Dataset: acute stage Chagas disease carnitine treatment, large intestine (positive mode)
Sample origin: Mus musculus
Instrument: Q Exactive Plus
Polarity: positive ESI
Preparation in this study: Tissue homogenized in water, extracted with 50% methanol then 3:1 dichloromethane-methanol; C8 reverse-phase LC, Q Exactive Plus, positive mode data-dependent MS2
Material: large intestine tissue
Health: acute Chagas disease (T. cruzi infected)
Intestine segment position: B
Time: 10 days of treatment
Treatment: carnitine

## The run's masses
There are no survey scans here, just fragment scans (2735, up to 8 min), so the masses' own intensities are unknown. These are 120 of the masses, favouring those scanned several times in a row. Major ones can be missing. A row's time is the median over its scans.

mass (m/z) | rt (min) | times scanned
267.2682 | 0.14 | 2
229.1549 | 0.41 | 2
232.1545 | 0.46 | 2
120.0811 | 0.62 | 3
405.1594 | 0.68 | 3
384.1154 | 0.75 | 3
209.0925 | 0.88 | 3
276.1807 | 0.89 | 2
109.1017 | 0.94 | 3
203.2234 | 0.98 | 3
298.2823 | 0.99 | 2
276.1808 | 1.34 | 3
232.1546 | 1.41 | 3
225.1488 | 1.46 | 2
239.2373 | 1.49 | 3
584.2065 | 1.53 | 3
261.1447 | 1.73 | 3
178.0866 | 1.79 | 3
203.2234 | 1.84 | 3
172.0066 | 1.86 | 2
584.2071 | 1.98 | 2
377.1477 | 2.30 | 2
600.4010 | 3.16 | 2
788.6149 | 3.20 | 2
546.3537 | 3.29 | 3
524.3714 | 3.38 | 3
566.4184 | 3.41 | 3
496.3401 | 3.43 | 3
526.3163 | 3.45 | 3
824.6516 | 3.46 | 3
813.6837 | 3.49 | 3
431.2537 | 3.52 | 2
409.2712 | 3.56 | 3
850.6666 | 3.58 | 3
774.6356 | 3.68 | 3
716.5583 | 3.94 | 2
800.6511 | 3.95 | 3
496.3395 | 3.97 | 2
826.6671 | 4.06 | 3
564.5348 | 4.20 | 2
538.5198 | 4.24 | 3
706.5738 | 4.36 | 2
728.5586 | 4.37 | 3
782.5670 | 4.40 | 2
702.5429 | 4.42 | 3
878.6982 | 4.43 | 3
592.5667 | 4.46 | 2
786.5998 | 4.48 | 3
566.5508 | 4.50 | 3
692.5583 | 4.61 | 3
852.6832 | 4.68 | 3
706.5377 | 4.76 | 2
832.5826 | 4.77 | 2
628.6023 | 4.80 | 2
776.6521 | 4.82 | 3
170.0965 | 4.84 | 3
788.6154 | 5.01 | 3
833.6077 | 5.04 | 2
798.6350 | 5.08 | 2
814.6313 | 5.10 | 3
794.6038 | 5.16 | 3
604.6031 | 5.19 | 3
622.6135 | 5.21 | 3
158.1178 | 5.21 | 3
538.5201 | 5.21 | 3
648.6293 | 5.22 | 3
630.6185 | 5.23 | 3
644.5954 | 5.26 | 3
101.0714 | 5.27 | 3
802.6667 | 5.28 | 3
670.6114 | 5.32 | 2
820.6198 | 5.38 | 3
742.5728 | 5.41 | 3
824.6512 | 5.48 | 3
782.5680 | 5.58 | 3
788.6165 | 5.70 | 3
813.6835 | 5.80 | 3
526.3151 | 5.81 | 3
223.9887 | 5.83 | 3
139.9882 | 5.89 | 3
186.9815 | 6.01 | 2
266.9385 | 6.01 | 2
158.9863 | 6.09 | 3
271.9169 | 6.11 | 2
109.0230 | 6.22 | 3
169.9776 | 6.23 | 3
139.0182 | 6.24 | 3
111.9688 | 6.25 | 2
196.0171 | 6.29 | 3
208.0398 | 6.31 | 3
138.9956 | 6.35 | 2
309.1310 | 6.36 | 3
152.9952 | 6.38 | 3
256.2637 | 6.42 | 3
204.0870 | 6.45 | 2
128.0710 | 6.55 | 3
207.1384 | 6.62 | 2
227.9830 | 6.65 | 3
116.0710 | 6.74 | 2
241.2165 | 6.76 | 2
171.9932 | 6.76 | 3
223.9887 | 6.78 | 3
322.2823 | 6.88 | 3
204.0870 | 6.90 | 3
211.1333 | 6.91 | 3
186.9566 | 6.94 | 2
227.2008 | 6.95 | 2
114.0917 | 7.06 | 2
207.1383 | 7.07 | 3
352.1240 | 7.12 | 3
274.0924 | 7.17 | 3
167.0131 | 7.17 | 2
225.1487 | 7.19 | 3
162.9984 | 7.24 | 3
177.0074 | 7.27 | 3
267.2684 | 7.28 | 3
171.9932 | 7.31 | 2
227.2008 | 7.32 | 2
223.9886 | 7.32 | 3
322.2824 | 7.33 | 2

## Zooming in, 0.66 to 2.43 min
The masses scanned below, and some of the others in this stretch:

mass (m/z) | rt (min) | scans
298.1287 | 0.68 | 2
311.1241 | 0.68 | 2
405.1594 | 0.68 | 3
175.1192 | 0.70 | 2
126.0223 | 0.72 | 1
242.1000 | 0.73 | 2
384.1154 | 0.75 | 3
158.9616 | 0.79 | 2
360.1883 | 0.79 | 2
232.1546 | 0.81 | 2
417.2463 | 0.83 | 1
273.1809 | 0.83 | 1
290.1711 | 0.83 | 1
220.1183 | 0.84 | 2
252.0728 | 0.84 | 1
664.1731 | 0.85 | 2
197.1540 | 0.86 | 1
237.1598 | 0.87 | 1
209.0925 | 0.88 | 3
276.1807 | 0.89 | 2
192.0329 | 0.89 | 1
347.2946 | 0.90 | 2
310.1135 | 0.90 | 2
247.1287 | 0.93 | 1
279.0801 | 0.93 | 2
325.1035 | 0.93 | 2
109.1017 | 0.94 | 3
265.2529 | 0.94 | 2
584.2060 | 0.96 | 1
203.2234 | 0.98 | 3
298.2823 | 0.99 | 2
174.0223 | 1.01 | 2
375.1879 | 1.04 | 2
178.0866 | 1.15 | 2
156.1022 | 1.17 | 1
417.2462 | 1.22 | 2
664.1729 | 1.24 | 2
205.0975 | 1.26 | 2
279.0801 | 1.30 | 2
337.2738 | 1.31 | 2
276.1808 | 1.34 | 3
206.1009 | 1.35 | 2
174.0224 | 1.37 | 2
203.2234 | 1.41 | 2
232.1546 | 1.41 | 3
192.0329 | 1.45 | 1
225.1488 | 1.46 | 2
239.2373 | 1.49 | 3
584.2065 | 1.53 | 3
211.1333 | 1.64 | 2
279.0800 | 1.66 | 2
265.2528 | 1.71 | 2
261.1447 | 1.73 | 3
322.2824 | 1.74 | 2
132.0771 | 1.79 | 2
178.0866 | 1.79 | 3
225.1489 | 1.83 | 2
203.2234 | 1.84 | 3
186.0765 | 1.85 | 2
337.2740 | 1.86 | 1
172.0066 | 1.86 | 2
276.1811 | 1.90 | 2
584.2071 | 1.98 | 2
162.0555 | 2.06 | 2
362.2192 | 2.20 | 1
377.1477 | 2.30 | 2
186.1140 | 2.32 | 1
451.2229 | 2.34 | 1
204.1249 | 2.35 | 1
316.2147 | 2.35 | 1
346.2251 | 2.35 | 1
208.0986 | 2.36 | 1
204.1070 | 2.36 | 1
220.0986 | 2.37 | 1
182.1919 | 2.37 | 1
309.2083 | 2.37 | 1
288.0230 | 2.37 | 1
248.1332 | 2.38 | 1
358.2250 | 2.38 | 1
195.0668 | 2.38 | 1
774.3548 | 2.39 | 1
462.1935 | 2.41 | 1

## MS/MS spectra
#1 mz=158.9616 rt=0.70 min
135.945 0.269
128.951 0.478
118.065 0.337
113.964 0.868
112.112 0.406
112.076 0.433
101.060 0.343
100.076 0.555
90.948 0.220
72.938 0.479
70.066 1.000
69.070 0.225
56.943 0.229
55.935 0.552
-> Likely salt cluster ion. (p = 0.95)

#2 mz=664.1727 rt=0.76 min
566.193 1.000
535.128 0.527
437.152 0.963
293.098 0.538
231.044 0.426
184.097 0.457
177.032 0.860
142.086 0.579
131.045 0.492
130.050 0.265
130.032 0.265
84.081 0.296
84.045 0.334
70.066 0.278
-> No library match. Formula: undetermined. Low-mass fragments fit 130.050 C5H8NO3+, 84.081 C5H10N+, 84.045 C4H6NO+, 70.066 C4H8N+.

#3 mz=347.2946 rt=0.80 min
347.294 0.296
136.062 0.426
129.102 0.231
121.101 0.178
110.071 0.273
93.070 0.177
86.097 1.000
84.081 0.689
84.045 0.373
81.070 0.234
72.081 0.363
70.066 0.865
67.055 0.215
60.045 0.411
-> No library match. Formula: undetermined. Low-mass fragments fit 121.101 C9H13+, 110.071 C5H8N3+, 93.070 C7H9+, 86.097 C5H12N+, 84.081 C5H10N+, 84.045 C4H6NO+, 81.070 C6H9+, 72.081 C4H10N+, 70.066 C4H8N+, 67.055 C5H7+, 60.045 C2H6NO+.

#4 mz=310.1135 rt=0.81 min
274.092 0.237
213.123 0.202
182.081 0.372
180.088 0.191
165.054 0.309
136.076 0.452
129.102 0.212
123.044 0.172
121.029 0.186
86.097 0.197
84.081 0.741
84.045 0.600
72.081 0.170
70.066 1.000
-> Tentatively N-acetylneuraminate, CC(=O)NC1C(O)CC(O)(C(=O)O)OC1C(O)C(O)CO (C11H19NO9, [M+H]+). (p = 0.65).
Structure candidates for C11H19NO9 [M+H]+, most likely first:
- N-acetylneuraminate, CC(=O)NC1C(O)CC(O)(C(=O)O)OC1C(O)C(O)CO: 0.65
- Aceneuramic acid, CC(=O)NC(C(O)CC(=O)C(=O)O)C(O)C(O)C(O)CO: 0.09
- other: 0.26
Peaks:
- 70.066 = C4H8N+
- 72.081 = C4H10N+
- 84.045 = C4H6NO+
- 84.081 = C5H10N+
- 86.097 = C5H12N+
- 121.029 = C7H5O2+
- 123.044 = C7H7O2+
- 136.076 = C8H10NO+
- 165.054 = C9H9O3+
- 180.088 = C6H14NO5+
- 182.081 = C9H12NO3+
- 274.092 = C11H16NO7+

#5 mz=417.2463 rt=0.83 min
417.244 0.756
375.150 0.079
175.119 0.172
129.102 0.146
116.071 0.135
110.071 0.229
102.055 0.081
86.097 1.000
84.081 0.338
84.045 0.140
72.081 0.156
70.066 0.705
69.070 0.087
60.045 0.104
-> C17H33N6O6+; most likely C17H32N6O6 as [M+H]+. No structure assigned. (p = 0.96). Likely class: Polypeptides.
Peaks:
- 60.045 = C2H6NO+
- 69.070 = C5H9+
- 70.066 = C4H8N+
- 72.081 = C4H10N+
- 84.045 = C4H6NO+
- 84.081 = C5H10N+
- 86.097 = C5H12N+
- 102.055 = C4H8NO2+
- 110.071 = C5H8N3+
- 116.071 = C5H10NO2+
- 129.102 = C6H13N2O+
- 175.119 = C6H15N4O2+
- 417.244 = C17H33N6O6+ (precursor)

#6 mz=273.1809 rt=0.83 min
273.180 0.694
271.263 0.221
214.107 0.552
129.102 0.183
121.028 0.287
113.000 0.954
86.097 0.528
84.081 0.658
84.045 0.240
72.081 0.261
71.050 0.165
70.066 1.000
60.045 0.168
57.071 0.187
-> Ion formula probably C13H25N2O4+. Another ion of the same compound would help confirm this. (p = 0.86).
Peaks:
- 57.071 = C4H9+
- 60.045 = C2H6NO+
- 70.066 = C4H8N+
- 71.050 = C4H7O+
- 72.081 = C4H10N+
- 84.045 = C4H6NO+
- 84.081 = C5H10N+
- 86.097 = C5H12N+
- 121.028 = C7H5O2+
- 129.102 = C6H13N2O+
- 214.107 = C10H16NO4+
- 273.180 = C13H25N2O4+ (precursor)

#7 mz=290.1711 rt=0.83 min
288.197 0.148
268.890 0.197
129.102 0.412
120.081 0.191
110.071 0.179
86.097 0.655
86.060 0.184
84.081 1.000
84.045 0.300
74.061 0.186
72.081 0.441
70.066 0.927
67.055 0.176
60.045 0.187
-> C12H24N3O5+; most likely C12H23N3O5 as [M+H]+. No structure assigned. (p = 0.91).
Peaks:
- 60.045 = C2H6NO+
- 67.055 = C5H7+
- 70.066 = C4H8N+
- 72.081 = C4H10N+
- 74.061 = C3H8NO+
- 84.045 = C4H6NO+
- 84.081 = C5H10N+
- 86.060 = C4H8NO+
- 86.097 = C5H12N+
- 110.071 = C5H8N3+
- 120.081 = C8H10N+
- 129.102 = C6H13N2O+

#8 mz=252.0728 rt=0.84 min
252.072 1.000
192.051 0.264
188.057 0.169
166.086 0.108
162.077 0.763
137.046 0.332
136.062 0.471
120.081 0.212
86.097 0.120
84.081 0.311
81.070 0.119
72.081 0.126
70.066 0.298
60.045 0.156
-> Tentatively 2-(9H-purin-6-ylamino)butanedioic acid, O=C(O)CC(Nc1ncnc2[nH]cnc12)C(=O)O (C9H9N5O4, [M+H]+). (p = 0.59).
Structure candidates for C9H9N5O4 [M+H]+, most likely first:
- 2-(9H-purin-6-ylamino)butanedioic acid, O=C(O)CC(Nc1ncnc2[nH]cnc12)C(=O)O: 0.59
- other: 0.41
Peaks:
- 60.045 = C2H6NO+
- 81.070 = C6H9+
- 137.046 = C5H5N4O+
- 162.077 = C7H8N5+
- 166.086 = C7H10N4O+•
- 188.057 = C8H6N5O+
- 192.051 = C7H6N5O2+
- 252.072 = C9H10N5O4+ (precursor)

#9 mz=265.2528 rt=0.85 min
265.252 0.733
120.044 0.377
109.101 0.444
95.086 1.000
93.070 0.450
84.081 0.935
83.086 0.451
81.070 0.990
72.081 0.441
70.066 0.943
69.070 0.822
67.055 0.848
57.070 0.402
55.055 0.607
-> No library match. Formula: undetermined. Low-mass fragments fit 109.101 C8H13+, 95.086 C7H11+, 93.070 C7H9+, 83.086 C6H11+, 81.070 C6H9+, 69.070 C5H9+, 67.055 C5H7+, 57.070 C4H9+, 55.055 C4H7+.

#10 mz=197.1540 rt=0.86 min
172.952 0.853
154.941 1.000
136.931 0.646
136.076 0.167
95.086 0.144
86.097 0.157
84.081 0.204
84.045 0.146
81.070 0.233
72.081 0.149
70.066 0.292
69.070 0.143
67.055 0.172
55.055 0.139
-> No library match. Formula: undetermined. Low-mass fragments fit 95.086 C7H11+, 81.070 C6H9+, 69.070 C5H9+, 67.055 C5H7+, 55.055 C4H7+.

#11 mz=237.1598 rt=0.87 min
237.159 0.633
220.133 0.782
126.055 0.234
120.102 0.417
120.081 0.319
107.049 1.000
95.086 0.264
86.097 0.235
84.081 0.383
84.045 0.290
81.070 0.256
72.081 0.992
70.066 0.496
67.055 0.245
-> Ion formula probably C13H21N2O2+. (p = 0.69).
Structure candidates for C13H20N2O2 [M+H]+, most likely first:
- N-(4-aminobutyl)-3-(4-hydroxyphenyl)propanimidic acid, NCCCCNC(=O)CCc1ccc(O)cc1: 0.34
- other: 0.66
Peaks:
- 67.055 = C5H7+
- 70.066 = C4H8N+
- 72.081 = C4H10N+
- 81.070 = C6H9+
- 84.045 = C4H6NO+
- 84.081 = C5H10N+
- 86.097 = C5H12N+
- 95.086 = C7H11+
- 107.049 = C7H7O+
- 120.081 = C8H10N+
- 120.102 = C5H14NO2+
- 126.055 = C6H8NO2+
- 220.133 = C13H18NO2+
- 237.159 = C13H21N2O2+ (precursor)

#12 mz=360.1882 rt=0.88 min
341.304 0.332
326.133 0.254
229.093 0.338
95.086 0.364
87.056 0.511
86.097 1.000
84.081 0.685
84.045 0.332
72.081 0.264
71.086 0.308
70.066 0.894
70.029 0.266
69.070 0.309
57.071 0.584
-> Ion formula probably C14H26N5O6+. (p = 0.67).
Structure candidates for C14H25N5O6 [M+H]+, most likely first:
- Asn-Asn-Ile, CCC(C)C(NC(=O)C(CC(N)=O)NC(=O)C(N)CC(N)=O)C(=O)O: 0.15
- other: 0.85
Peaks:
- 57.071 = C4H9+
- 69.070 = C5H9+
- 70.029 = C3H4NO+
- 70.066 = C4H8N+
- 71.086 = C5H11+
- 72.081 = C4H10N+
- 84.045 = C4H6NO+
- 84.081 = C5H10N+
- 86.097 = C5H12N+
- 87.056 = C3H7N2O+
- 95.086 = C7H11+
- 229.093 = C8H13N4O4+

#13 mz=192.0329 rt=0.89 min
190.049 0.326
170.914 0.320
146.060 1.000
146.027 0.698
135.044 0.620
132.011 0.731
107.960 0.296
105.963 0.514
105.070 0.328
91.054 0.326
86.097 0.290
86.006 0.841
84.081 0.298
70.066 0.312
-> Ion formula probably C6H10NO4S+. Some main peaks are unassigned, so the spectrum may be mixed.

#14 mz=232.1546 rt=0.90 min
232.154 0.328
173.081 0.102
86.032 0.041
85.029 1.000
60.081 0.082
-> [M+H]+ of CAR 4:0, C11H21NO4; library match, given at the level the spectrum supports. Branching and the place of the chain on the backbone are not determined.
Peaks:
- 60.081 = C3H10N+
- 85.029 = C4H5O2+
- 173.081 = C8H13O4+
- 232.154 = C11H22NO4+ (precursor)

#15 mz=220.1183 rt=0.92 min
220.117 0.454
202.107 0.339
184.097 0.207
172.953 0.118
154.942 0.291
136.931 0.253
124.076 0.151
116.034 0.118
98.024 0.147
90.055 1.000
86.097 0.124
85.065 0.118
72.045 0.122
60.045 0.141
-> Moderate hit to pantothenic acid, CC(C)(CO)C(O)C(=O)NCCC(=O)O; C9H17NO5 as [M+H]+. The formula is firmer than the structure.
Peaks:
- 72.045 = C3H6NO+
- 85.065 = C5H9O+
- 86.097 = C5H12N+
- 90.055 = C3H8NO2+
- 98.024 = C4H4NO2+
- 116.034 = C4H6NO3+
- 124.076 = C7H10NO+
- 184.097 = C9H14NO3+
- 202.107 = C9H16NO4+
- 220.117 = C9H18NO5+ (precursor)

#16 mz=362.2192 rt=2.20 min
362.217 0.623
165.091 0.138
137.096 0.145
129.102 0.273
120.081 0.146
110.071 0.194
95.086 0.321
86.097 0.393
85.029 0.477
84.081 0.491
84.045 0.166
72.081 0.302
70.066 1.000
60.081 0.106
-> Likely the lipid CAR 10:1;O3 (C17H31NO7, [M+H]+). (p = 0.84).
Peaks:
- 60.081 = C3H10N+
- 70.066 = C4H8N+
- 72.081 = C4H10N+
- 84.045 = C4H6NO+
- 84.081 = C5H10N+
- 85.029 = C4H5O2+
- 86.097 = C5H12N+
- 95.086 = C7H11+
- 120.081 = C8H10N+
- 137.096 = C9H13O+
- 165.091 = C10H13O2+
- 362.217 = C17H32NO7+ (precursor)

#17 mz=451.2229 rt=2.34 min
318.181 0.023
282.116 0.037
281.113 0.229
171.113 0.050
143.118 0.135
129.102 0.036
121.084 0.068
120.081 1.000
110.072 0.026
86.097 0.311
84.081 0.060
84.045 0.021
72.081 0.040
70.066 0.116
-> Ion formula probably C18H35N4O7S+. Another ion of the same compound would help confirm this. (p = 0.82).
Peaks:
- 70.066 = C4H8N+
- 72.081 = C4H10N+
- 84.081 = C5H10N+
- 86.097 = C5H12N+
- 120.081 = C8H10N+
- 143.118 = C7H15N2O+
- 171.113 = C8H15N2O2+

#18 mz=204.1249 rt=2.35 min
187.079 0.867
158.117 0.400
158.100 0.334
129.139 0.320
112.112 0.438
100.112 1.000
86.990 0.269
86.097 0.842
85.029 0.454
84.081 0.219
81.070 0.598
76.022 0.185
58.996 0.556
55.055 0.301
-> Ion formula probably C9H18NO4+. (p = 0.87).
Peaks:
- 55.055 = C4H7+
- 81.070 = C6H9+
- 84.081 = C5H10N+
- 85.029 = C4H5O2+
- 86.097 = C5H12N+
- 100.112 = C6H14N+
- 112.112 = C7H14N+
- 158.117 = C8H16NO2+

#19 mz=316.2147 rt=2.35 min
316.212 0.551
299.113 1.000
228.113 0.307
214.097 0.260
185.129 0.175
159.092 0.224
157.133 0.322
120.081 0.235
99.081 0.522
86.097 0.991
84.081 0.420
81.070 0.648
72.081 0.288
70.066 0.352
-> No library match. Formula: undetermined. Low-mass fragments fit 159.092 C10H11N2+, 99.081 C6H11O+, 86.097 C5H12N+, 84.081 C5H10N+, 81.070 C6H9+, 72.081 C4H10N+, 70.066 C4H8N+.

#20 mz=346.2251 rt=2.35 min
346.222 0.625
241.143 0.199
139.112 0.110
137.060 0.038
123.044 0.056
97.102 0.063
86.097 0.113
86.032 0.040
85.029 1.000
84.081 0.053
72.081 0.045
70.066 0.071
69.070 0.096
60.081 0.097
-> C17H32NO6+; most likely C17H31NO6 as [M+H]+. No structure assigned. (p = 0.96).
Peaks:
- 60.081 = C3H10N+
- 69.070 = C5H9+
- 70.066 = C4H8N+
- 72.081 = C4H10N+
- 84.081 = C5H10N+
- 85.029 = C4H5O2+
- 86.097 = C5H12N+
- 97.102 = C7H13+
- 123.044 = C7H7O2+
- 139.112 = C9H15O+
- 241.143 = C13H21O4+
- 346.222 = C17H32NO6+ (precursor)

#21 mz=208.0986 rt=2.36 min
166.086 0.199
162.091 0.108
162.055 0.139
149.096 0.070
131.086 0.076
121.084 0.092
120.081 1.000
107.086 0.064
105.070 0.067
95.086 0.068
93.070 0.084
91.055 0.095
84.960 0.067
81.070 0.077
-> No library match. Formula: undetermined. Low-mass fragments fit 131.086 C10H11+, 120.081 C8H10N+, 107.086 C8H11+, 105.070 C8H9+, 95.086 C7H11+, 93.070 C7H9+, 91.055 C7H7+, 81.070 C6H9+.

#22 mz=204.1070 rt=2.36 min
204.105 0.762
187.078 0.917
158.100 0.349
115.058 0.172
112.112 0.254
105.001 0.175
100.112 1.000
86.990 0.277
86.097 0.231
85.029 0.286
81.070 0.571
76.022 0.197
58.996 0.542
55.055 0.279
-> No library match. Formula: undetermined. Low-mass fragments fit 112.112 C7H14N+, 100.112 C6H14N+, 86.097 C5H12N+, 85.029 C4H5O2+, 81.070 C6H9+, 55.055 C4H7+.

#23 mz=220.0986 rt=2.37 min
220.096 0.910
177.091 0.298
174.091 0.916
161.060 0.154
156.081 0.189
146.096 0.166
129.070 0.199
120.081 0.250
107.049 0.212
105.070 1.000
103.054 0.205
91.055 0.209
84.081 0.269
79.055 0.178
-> Ion formula probably C12H14NO3+. (p = 0.84).
Peaks:
- 79.055 = C6H7+
- 84.081 = C5H10N+
- 91.055 = C7H7+
- 103.054 = C8H7+
- 105.070 = C8H9+
- 107.049 = C7H7O+
- 120.081 = C8H10N+
- 129.070 = C10H9+
- 146.096 = C10H12N+
- 156.081 = C11H10N+
- 161.060 = C10H9O2+
- 174.091 = C11H12NO+
- 177.091 = C11H13O2+
- 220.096 = C12H14NO3+ (precursor)

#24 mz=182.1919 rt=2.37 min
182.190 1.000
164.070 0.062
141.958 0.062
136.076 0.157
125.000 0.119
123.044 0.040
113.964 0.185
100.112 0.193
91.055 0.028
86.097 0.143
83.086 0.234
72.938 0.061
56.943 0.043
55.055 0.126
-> Ion formula probably C12H24N+.

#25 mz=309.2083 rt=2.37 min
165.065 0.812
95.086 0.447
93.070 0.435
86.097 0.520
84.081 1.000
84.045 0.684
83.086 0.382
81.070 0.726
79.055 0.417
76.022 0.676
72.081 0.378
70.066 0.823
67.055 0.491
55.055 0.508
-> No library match. Formula: undetermined. Low-mass fragments fit 95.086 C7H11+, 93.070 C7H9+, 86.097 C5H12N+, 84.081 C5H10N+, 84.045 C4H6NO+, 83.086 C6H11+, 81.070 C6H9+, 79.055 C6H7+, 72.081 C4H10N+, 70.066 C4H8N+, 67.055 C5H7+, 55.055 C4H7+.

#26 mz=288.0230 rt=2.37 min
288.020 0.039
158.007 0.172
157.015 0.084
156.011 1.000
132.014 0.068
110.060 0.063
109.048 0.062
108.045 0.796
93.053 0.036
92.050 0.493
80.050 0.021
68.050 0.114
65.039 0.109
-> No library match. Formula: undetermined. Low-mass fragments fit 108.045 C6H6NO+, 68.050 C4H6N+, 65.039 C5H5+.

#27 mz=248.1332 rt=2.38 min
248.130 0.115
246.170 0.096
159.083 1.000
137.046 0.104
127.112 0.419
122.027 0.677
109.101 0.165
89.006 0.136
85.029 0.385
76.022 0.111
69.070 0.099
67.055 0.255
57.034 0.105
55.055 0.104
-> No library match. Formula: undetermined. Low-mass fragments fit 109.101 C8H13+, 85.029 C4H5O2+, 69.070 C5H9+, 67.055 C5H7+, 57.034 C3H5O+, 55.055 C4H7+.

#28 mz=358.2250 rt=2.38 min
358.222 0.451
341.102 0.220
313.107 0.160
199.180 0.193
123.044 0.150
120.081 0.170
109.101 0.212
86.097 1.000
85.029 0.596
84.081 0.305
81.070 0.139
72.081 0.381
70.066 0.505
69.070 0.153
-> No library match. Formula: undetermined. Low-mass fragments fit 120.081 C8H10N+, 109.101 C8H13+, 86.097 C5H12N+, 85.029 C4H5O2+, 84.081 C5H10N+, 81.070 C6H9+, 72.081 C4H10N+, 70.066 C4H8N+, 69.070 C5H9+.

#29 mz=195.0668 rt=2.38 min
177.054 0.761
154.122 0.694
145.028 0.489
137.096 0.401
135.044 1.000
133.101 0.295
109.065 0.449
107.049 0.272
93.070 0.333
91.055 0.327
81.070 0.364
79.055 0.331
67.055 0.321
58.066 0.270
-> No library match. Formula: undetermined. Low-mass fragments fit 109.065 C7H9O+, 107.049 C7H7O+, 93.070 C7H9+, 91.055 C7H7+, 81.070 C6H9+, 79.055 C6H7+, 67.055 C5H7+, 58.066 C3H8N+.

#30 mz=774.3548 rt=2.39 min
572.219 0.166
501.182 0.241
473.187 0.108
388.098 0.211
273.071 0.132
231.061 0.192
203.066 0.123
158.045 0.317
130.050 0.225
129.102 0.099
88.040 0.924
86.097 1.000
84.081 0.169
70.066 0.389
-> C32H52N7O15+; most likely C32H51N7O15 as [M+H]+. No structure assigned. A better scan would help confirm this. (p = 0.72).
Peaks:
- 70.066 = C4H8N+
- 84.081 = C5H10N+
- 86.097 = C5H12N+
- 88.040 = C3H6NO2+
- 129.102 = C6H13N2O+
- 130.050 = C5H8NO3+
- 158.045 = C6H8NO4+
- 203.066 = C7H11N2O5+
- 231.061 = C8H11N2O6+

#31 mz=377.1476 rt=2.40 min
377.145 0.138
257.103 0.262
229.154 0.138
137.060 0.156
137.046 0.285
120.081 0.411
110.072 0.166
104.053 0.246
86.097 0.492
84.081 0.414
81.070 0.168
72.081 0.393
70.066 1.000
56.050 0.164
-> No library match. Formula candidates: C14H25N4O6S+ 0.24. Low-mass fragments fit 120.081 C8H10N+, 110.072 C5H8N3+, 86.097 C5H12N+, 84.081 C5H10N+, 81.070 C6H9+, 72.081 C4H10N+, 70.066 C4H8N+, 56.050 C3H6N+.

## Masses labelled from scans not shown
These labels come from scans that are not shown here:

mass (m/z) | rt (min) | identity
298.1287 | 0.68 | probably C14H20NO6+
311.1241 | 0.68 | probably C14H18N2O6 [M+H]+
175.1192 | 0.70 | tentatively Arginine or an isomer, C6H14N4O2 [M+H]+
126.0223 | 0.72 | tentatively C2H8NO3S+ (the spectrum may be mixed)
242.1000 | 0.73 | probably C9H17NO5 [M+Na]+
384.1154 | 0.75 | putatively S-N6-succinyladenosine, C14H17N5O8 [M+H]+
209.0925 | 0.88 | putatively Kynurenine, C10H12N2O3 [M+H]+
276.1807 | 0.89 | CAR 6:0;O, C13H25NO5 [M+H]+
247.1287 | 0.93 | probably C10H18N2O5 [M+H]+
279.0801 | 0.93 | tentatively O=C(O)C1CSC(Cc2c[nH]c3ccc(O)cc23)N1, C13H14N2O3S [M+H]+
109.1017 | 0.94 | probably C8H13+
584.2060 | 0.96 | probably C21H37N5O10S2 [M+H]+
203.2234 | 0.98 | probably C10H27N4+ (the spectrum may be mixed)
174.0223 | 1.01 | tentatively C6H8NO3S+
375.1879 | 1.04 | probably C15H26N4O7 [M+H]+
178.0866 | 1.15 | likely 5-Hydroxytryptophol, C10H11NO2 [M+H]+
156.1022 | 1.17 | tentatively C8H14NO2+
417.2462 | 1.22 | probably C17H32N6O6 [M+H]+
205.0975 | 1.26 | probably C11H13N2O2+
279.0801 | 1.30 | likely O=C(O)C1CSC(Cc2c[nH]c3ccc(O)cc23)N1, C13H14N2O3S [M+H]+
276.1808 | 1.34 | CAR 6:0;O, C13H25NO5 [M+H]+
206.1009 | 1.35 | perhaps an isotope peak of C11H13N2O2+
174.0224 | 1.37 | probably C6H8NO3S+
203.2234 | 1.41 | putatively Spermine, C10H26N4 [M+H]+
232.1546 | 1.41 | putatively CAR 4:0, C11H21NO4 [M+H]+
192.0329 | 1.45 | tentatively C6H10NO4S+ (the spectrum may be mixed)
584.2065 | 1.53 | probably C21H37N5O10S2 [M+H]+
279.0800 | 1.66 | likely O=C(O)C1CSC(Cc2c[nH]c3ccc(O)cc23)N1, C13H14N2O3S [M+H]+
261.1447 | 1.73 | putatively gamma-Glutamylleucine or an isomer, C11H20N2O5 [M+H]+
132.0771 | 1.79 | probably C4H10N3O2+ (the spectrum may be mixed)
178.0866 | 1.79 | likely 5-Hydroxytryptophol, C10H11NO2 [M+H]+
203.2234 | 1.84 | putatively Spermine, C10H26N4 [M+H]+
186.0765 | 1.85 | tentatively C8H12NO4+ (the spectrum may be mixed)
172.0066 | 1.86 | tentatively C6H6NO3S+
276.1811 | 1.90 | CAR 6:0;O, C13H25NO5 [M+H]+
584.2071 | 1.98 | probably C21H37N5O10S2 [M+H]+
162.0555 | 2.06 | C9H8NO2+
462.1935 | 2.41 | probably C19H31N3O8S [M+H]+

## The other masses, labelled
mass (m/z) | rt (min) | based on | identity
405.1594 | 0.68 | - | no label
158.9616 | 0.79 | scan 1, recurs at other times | probably a salt cluster ion (perhaps background, or a peak's tail)
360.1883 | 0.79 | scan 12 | tentatively C14H26N5O6+
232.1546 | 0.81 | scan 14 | putatively CAR 4:0, C11H21NO4 [M+H]+
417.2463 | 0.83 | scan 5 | probably C17H32N6O6 [M+H]+
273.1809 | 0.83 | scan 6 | tentatively C13H25N2O4+
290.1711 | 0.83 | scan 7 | probably C12H23N3O5 [M+H]+
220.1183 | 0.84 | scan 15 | tentatively pantothenic acid or an isomer, C9H17NO5 [M+H]+
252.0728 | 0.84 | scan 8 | tentatively 2-(9H-purin-6-ylamino)butanedioic acid, C9H9N5O4 [M+H]+
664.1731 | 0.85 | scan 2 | no label
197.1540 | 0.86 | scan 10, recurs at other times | no label (perhaps background, or a peak's tail)
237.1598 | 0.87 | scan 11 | tentatively C13H21N2O2+
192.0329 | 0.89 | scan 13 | tentatively C6H10NO4S+ (the spectrum may be mixed)
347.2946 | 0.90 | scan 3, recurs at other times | no label (perhaps background, or a peak's tail)
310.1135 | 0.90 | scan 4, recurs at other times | tentatively N-acetylneuraminate, C11H19NO9 [M+H]+ (perhaps background, or a peak's tail)
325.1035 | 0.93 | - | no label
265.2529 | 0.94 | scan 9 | no label
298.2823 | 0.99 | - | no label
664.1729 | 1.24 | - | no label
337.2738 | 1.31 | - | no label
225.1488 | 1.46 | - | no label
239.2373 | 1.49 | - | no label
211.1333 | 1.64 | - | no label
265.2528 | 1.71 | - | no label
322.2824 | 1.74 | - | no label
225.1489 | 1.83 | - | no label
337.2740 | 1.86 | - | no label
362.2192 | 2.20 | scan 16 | likely CAR 10:1;O3, C17H31NO7 [M+H]+
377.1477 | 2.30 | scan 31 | no label
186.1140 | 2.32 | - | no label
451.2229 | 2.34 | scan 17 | tentatively C18H35N4O7S+
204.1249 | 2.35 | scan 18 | tentatively C9H18NO4+
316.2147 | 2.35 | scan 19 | no label
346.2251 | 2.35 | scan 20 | probably C17H31NO6 [M+H]+
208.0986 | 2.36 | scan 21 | no label
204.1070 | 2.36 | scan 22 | no label
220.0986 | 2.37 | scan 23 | tentatively C12H14NO3+
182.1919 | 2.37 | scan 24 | tentatively C12H24N+
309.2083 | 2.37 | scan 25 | no label
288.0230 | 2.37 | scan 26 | no label
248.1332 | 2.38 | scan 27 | no label
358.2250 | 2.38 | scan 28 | no label
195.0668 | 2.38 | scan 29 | no label
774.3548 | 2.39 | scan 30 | probably C32H51N7O15 [M+H]+